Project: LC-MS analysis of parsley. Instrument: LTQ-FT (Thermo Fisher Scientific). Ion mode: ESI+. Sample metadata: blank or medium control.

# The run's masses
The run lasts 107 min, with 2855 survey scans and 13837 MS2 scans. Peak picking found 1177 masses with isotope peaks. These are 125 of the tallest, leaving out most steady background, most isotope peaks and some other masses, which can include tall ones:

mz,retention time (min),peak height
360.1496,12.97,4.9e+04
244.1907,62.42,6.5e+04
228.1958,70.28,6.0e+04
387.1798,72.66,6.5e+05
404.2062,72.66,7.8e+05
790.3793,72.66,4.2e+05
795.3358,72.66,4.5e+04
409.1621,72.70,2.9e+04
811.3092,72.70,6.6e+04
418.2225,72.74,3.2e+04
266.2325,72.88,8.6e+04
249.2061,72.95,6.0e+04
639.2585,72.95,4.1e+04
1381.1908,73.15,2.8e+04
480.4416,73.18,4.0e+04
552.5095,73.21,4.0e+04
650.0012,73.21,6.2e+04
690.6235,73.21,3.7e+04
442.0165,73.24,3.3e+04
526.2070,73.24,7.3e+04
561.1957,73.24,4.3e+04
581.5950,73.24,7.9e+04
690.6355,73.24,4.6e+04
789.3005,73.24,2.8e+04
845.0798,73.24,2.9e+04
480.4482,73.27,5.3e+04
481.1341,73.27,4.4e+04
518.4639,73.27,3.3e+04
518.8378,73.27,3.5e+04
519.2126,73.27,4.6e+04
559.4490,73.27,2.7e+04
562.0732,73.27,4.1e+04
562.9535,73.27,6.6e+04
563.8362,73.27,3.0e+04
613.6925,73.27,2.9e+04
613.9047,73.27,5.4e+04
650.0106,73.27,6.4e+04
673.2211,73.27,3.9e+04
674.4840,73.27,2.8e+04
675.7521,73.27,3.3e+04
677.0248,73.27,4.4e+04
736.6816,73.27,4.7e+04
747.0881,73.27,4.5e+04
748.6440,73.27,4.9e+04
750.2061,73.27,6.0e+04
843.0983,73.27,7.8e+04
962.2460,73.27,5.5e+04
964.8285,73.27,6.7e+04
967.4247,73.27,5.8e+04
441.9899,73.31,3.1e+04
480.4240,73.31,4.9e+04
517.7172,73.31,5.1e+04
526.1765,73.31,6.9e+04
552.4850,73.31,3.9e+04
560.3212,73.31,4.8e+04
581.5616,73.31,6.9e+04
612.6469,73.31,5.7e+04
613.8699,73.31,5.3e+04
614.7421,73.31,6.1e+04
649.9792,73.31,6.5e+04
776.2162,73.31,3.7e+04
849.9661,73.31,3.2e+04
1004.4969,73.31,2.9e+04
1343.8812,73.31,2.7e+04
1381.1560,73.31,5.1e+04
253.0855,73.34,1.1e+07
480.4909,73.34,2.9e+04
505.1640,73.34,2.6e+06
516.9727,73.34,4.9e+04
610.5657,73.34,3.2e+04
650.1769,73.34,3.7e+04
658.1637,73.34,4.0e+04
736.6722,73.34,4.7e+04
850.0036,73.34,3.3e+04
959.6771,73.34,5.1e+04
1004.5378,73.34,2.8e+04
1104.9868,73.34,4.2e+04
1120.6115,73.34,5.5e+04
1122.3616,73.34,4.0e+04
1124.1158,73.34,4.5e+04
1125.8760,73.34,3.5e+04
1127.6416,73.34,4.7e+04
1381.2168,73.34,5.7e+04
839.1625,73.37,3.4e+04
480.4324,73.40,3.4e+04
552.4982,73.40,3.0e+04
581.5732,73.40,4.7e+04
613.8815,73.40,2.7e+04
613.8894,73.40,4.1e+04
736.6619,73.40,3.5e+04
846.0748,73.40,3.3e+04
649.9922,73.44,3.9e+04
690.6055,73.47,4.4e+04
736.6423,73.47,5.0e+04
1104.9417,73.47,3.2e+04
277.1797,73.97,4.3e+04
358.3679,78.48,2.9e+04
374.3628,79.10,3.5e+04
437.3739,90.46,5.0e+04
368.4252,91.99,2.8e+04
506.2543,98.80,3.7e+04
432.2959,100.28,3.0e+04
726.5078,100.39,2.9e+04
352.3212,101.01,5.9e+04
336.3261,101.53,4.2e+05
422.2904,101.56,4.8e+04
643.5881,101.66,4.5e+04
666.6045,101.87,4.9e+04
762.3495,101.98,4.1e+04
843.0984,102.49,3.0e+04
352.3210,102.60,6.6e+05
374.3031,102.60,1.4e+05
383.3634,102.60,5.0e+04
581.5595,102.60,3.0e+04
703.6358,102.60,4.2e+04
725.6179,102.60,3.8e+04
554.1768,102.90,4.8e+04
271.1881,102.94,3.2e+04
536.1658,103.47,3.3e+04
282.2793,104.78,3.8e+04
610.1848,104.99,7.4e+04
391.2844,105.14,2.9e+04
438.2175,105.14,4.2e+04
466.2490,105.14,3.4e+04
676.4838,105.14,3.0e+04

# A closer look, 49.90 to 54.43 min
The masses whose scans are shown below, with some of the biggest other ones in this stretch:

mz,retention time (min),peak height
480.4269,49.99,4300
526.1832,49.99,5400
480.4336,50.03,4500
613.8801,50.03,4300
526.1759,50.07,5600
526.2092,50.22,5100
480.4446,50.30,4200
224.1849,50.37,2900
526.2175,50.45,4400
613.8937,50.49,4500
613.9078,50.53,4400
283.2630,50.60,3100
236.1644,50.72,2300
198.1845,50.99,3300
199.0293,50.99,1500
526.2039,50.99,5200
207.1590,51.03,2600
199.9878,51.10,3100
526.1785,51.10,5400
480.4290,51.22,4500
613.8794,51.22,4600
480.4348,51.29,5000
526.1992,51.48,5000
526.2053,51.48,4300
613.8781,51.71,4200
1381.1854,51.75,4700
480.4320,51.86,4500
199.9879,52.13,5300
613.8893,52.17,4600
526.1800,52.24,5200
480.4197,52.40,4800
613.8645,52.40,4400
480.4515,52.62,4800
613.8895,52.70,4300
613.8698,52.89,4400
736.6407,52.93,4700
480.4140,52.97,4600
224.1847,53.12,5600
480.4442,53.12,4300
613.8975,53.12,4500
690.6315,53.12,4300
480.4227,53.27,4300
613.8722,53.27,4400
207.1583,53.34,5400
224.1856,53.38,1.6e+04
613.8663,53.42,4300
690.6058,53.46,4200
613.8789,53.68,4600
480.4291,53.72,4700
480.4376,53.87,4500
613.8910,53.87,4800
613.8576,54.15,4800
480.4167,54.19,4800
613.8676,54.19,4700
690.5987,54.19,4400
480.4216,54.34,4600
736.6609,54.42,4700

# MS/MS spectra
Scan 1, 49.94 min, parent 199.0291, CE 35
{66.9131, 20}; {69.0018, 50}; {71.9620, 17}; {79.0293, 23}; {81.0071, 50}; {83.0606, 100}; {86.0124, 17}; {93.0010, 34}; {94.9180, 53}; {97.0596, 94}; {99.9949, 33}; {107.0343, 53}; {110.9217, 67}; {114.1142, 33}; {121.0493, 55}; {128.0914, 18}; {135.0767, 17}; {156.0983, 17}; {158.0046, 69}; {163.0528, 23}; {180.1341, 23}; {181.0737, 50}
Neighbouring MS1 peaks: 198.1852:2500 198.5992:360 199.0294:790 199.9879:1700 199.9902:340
Losses from the precursor: HCl to 163.0528. No confident formula. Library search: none.

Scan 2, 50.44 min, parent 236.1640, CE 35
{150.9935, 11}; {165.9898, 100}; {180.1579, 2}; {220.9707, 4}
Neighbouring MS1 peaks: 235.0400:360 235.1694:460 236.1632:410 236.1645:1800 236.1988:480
Tentative composition C14H22NO2+. Some main peaks are unassigned, so the spectrum may be mixed.

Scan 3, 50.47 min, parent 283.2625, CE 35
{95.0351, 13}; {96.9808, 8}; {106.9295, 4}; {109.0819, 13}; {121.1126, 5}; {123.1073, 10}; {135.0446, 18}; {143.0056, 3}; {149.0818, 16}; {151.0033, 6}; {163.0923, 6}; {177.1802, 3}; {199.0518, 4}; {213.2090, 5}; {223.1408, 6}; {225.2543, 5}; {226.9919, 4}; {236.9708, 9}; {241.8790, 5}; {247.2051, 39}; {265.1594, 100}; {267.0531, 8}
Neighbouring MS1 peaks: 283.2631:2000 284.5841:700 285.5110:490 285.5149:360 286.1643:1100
Tentative composition C18H35O2+. A better scan would help confirm this. Some main peaks are unassigned, so the spectrum may be mixed.

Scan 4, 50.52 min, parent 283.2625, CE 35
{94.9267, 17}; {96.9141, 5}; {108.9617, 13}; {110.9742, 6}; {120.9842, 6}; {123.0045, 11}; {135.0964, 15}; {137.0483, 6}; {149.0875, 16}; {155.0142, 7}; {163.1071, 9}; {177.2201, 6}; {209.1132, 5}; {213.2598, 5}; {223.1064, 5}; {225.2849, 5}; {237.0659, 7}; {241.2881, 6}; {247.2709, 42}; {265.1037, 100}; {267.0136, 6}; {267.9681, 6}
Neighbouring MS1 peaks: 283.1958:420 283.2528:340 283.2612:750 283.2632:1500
Tentative composition C18H35O2+. A better scan would help confirm this. Some main peaks are unassigned, so the spectrum may be mixed. The spectrum may be mixed.

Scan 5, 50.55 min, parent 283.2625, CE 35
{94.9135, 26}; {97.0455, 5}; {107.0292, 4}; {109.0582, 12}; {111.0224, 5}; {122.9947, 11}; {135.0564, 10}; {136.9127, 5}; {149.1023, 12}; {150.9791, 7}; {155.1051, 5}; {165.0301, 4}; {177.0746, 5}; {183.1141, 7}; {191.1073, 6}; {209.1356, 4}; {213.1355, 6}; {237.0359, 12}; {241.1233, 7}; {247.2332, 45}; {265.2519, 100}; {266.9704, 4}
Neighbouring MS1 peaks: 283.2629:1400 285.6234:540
Likely formula C18H34O2 ([M+H]+, ion C18H35O2+). Some main peaks are unassigned, so the spectrum may be mixed.

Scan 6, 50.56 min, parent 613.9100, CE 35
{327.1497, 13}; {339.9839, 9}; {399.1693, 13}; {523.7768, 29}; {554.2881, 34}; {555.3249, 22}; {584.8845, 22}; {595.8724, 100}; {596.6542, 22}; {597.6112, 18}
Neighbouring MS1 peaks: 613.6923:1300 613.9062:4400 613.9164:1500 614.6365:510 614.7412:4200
Likely inorganic or metal-containing ion.

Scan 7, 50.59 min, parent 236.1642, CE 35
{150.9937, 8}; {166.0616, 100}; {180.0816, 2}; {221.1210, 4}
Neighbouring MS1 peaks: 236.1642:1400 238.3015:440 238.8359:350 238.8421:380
Tentative composition C14H22NO2+. Some main peaks are unassigned, so the spectrum may be mixed.

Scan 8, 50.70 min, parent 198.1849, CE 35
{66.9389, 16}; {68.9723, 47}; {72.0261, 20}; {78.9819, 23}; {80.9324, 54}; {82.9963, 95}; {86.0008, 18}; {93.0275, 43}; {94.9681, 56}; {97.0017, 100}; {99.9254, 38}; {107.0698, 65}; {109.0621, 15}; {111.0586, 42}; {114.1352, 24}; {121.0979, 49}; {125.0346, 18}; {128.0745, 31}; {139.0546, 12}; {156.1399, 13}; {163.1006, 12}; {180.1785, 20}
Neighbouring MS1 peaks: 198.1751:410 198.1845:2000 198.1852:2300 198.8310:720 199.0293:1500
No confident formula. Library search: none. The spectrum may be mixed.

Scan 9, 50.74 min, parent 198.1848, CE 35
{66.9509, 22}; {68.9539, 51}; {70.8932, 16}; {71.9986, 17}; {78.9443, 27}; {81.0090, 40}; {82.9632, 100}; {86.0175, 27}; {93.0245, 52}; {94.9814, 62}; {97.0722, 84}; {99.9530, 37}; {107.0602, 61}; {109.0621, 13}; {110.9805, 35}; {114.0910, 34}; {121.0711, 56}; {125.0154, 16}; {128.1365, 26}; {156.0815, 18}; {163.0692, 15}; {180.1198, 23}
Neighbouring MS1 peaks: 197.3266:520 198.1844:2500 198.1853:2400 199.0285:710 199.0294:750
Tentative composition C12H24NO+. Some main peaks are unassigned, so the spectrum may be mixed. The spectrum may be mixed.

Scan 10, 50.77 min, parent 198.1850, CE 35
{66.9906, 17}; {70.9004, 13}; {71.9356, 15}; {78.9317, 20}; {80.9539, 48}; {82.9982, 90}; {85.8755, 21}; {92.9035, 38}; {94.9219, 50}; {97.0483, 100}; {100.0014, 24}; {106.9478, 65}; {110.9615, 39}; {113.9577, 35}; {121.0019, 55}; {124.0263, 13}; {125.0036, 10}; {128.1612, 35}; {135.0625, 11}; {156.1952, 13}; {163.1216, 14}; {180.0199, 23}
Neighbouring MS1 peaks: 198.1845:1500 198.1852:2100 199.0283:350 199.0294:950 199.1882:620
Tentative composition C12H24NO+. Some main peaks are unassigned, so the spectrum may be mixed.

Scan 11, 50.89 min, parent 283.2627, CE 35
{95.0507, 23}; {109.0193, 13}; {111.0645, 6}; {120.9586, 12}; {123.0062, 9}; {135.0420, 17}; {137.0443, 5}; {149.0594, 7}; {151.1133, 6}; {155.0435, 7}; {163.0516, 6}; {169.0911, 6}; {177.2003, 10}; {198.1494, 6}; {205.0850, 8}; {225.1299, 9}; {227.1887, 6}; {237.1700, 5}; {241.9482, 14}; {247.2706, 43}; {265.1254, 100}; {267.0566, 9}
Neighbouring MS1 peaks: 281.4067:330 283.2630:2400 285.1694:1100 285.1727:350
Tentative composition C18H35O2+. Some main peaks are unassigned, so the spectrum may be mixed.

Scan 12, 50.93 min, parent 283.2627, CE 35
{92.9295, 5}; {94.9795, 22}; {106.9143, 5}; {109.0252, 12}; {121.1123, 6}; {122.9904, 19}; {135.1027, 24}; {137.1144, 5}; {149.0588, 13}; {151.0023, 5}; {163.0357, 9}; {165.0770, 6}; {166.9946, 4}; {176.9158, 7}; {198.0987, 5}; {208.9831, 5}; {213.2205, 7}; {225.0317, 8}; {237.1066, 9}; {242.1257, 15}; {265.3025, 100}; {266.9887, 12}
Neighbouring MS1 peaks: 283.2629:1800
The ion is C18H35O2+. A better scan would help confirm this. Some main peaks are unassigned, so the spectrum may be mixed.

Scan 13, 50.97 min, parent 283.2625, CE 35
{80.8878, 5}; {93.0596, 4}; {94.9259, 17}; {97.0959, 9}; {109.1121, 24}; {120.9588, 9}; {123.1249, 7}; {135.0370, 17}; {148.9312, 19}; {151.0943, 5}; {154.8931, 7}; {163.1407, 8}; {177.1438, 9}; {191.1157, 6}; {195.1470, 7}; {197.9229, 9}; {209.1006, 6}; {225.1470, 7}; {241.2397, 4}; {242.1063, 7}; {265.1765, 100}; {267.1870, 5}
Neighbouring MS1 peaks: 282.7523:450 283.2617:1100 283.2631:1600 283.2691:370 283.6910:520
The ion is C18H35O2+. A better scan would help confirm this. Some main peaks are unassigned, so the spectrum may be mixed. The spectrum may be mixed.

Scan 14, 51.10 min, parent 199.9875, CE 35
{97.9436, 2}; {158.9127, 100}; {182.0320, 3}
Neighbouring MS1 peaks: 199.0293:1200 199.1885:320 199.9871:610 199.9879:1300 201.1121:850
Likely inorganic or metal-containing ion.

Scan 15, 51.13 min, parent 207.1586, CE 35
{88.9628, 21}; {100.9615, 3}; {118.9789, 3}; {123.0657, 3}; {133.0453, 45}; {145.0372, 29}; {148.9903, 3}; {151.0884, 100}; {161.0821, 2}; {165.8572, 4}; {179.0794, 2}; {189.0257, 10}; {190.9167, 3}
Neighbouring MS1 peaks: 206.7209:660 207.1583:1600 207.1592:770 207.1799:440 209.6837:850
Tentative composition C10H23O4+. A better scan would help confirm this. Some main peaks are unassigned, so the spectrum may be mixed. The spectrum may be mixed.

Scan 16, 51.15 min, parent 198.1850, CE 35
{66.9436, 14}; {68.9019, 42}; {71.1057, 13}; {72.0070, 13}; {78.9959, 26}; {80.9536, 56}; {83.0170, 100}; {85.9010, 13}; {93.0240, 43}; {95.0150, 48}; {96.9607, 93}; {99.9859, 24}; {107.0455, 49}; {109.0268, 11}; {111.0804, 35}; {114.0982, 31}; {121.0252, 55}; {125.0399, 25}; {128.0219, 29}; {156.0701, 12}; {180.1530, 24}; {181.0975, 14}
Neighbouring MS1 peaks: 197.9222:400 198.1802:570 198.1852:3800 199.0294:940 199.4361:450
Tentative composition C12H24NO+. Some main peaks are unassigned, so the spectrum may be mixed.

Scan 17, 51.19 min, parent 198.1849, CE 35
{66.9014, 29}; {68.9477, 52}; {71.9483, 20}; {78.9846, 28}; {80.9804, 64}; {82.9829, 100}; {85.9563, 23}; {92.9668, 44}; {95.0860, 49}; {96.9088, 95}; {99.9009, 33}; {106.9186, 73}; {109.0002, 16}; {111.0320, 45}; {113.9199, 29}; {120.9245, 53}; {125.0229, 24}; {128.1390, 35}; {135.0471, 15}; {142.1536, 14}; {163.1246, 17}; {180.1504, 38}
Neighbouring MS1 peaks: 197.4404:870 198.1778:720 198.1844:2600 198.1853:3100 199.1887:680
Tentative composition C12H24NO+. Some main peaks are unassigned, so the spectrum may be mixed. The spectrum may be mixed.

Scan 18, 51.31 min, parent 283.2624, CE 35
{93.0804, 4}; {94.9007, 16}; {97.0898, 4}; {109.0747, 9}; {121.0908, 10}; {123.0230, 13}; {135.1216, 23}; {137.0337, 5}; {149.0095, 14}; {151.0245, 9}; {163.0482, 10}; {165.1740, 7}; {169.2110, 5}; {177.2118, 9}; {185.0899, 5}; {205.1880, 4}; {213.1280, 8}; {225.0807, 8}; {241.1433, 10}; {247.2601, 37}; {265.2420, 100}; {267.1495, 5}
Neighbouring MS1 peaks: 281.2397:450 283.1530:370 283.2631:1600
Tentative composition C18H35O2+. A better scan would help confirm this. Some main peaks are unassigned, so the spectrum may be mixed.

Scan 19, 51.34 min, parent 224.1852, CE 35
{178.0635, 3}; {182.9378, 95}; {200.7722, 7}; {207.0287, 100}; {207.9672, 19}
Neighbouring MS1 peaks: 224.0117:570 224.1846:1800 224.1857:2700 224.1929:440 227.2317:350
Tentative composition C10H26NO4+. Another ion of the same compound would help confirm this. Some main peaks are unassigned, so the spectrum may be mixed. The spectrum may be mixed.

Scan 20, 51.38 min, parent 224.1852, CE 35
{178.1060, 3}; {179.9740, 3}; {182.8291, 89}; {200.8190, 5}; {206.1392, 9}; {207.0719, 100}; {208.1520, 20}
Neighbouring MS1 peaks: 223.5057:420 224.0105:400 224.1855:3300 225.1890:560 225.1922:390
Tentative composition C10H26NO4+. Another ion of the same compound would help confirm this. Some main peaks are unassigned, so the spectrum may be mixed.

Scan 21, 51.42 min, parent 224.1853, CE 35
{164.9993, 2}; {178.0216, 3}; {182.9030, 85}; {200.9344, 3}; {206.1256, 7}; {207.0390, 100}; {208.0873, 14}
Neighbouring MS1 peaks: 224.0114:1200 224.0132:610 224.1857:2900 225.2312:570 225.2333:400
Tentative composition C10H26NO4+. Another ion of the same compound would help confirm this. Some main peaks are unassigned, so the spectrum may be mixed.

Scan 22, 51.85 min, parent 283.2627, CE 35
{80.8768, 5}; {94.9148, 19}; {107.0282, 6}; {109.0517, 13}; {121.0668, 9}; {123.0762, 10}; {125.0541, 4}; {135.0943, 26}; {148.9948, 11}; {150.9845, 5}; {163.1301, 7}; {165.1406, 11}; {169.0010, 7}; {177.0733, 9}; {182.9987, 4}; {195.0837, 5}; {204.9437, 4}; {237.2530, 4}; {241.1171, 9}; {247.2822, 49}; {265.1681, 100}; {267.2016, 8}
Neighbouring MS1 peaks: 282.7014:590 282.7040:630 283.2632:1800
Tentative composition C18H35O2+. Some main peaks are unassigned, so the spectrum may be mixed.

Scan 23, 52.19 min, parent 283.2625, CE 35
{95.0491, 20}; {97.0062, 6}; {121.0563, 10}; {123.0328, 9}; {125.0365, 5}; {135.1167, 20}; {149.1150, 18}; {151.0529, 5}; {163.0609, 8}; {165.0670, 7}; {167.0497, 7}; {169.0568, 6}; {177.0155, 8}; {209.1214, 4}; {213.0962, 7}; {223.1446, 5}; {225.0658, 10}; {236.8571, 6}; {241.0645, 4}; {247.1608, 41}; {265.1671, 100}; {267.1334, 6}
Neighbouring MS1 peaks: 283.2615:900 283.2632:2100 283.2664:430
No confident formula. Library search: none.

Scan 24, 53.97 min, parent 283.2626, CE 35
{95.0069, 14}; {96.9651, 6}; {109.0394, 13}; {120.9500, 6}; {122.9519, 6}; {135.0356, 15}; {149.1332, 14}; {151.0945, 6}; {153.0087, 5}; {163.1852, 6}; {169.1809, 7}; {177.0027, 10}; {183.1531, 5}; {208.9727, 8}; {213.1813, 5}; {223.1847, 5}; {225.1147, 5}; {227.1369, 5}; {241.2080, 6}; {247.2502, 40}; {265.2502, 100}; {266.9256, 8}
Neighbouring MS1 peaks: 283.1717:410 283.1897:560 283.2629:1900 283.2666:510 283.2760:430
Tentative composition C18H35O2+.

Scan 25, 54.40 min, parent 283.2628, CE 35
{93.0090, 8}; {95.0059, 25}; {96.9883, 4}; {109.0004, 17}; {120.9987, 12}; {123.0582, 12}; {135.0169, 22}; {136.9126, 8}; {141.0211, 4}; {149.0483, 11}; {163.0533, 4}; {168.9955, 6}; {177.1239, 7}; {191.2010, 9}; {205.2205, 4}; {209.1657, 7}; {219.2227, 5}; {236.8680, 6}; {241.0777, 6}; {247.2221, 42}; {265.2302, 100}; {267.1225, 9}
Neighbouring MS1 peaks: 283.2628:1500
Tentative composition C18H35O2+. Some main peaks are unassigned, so the spectrum may be mixed.

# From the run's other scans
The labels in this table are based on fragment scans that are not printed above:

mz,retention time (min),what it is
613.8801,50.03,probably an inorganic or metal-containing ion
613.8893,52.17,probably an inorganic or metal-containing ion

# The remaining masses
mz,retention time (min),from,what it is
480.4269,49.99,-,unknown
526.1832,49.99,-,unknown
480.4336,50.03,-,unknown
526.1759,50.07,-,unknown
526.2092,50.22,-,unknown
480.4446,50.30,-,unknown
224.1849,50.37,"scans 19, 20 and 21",tentatively C10H26NO4+ (the spectrum may be mixed)
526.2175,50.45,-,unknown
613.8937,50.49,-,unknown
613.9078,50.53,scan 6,probably an inorganic or metal-containing ion
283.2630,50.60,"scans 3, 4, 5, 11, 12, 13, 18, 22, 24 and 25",probably C18H34O2 [M+H]+ (the spectrum may be mixed)
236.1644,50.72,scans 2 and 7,tentatively C14H22NO2+ (the spectrum may be mixed)
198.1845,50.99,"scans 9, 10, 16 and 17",tentatively C12H24NO+ (the spectrum may be mixed)
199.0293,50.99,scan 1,unknown
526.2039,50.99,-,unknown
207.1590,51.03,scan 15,tentatively C10H23O4+ (the spectrum may be mixed)
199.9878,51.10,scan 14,probably an inorganic or metal-containing ion
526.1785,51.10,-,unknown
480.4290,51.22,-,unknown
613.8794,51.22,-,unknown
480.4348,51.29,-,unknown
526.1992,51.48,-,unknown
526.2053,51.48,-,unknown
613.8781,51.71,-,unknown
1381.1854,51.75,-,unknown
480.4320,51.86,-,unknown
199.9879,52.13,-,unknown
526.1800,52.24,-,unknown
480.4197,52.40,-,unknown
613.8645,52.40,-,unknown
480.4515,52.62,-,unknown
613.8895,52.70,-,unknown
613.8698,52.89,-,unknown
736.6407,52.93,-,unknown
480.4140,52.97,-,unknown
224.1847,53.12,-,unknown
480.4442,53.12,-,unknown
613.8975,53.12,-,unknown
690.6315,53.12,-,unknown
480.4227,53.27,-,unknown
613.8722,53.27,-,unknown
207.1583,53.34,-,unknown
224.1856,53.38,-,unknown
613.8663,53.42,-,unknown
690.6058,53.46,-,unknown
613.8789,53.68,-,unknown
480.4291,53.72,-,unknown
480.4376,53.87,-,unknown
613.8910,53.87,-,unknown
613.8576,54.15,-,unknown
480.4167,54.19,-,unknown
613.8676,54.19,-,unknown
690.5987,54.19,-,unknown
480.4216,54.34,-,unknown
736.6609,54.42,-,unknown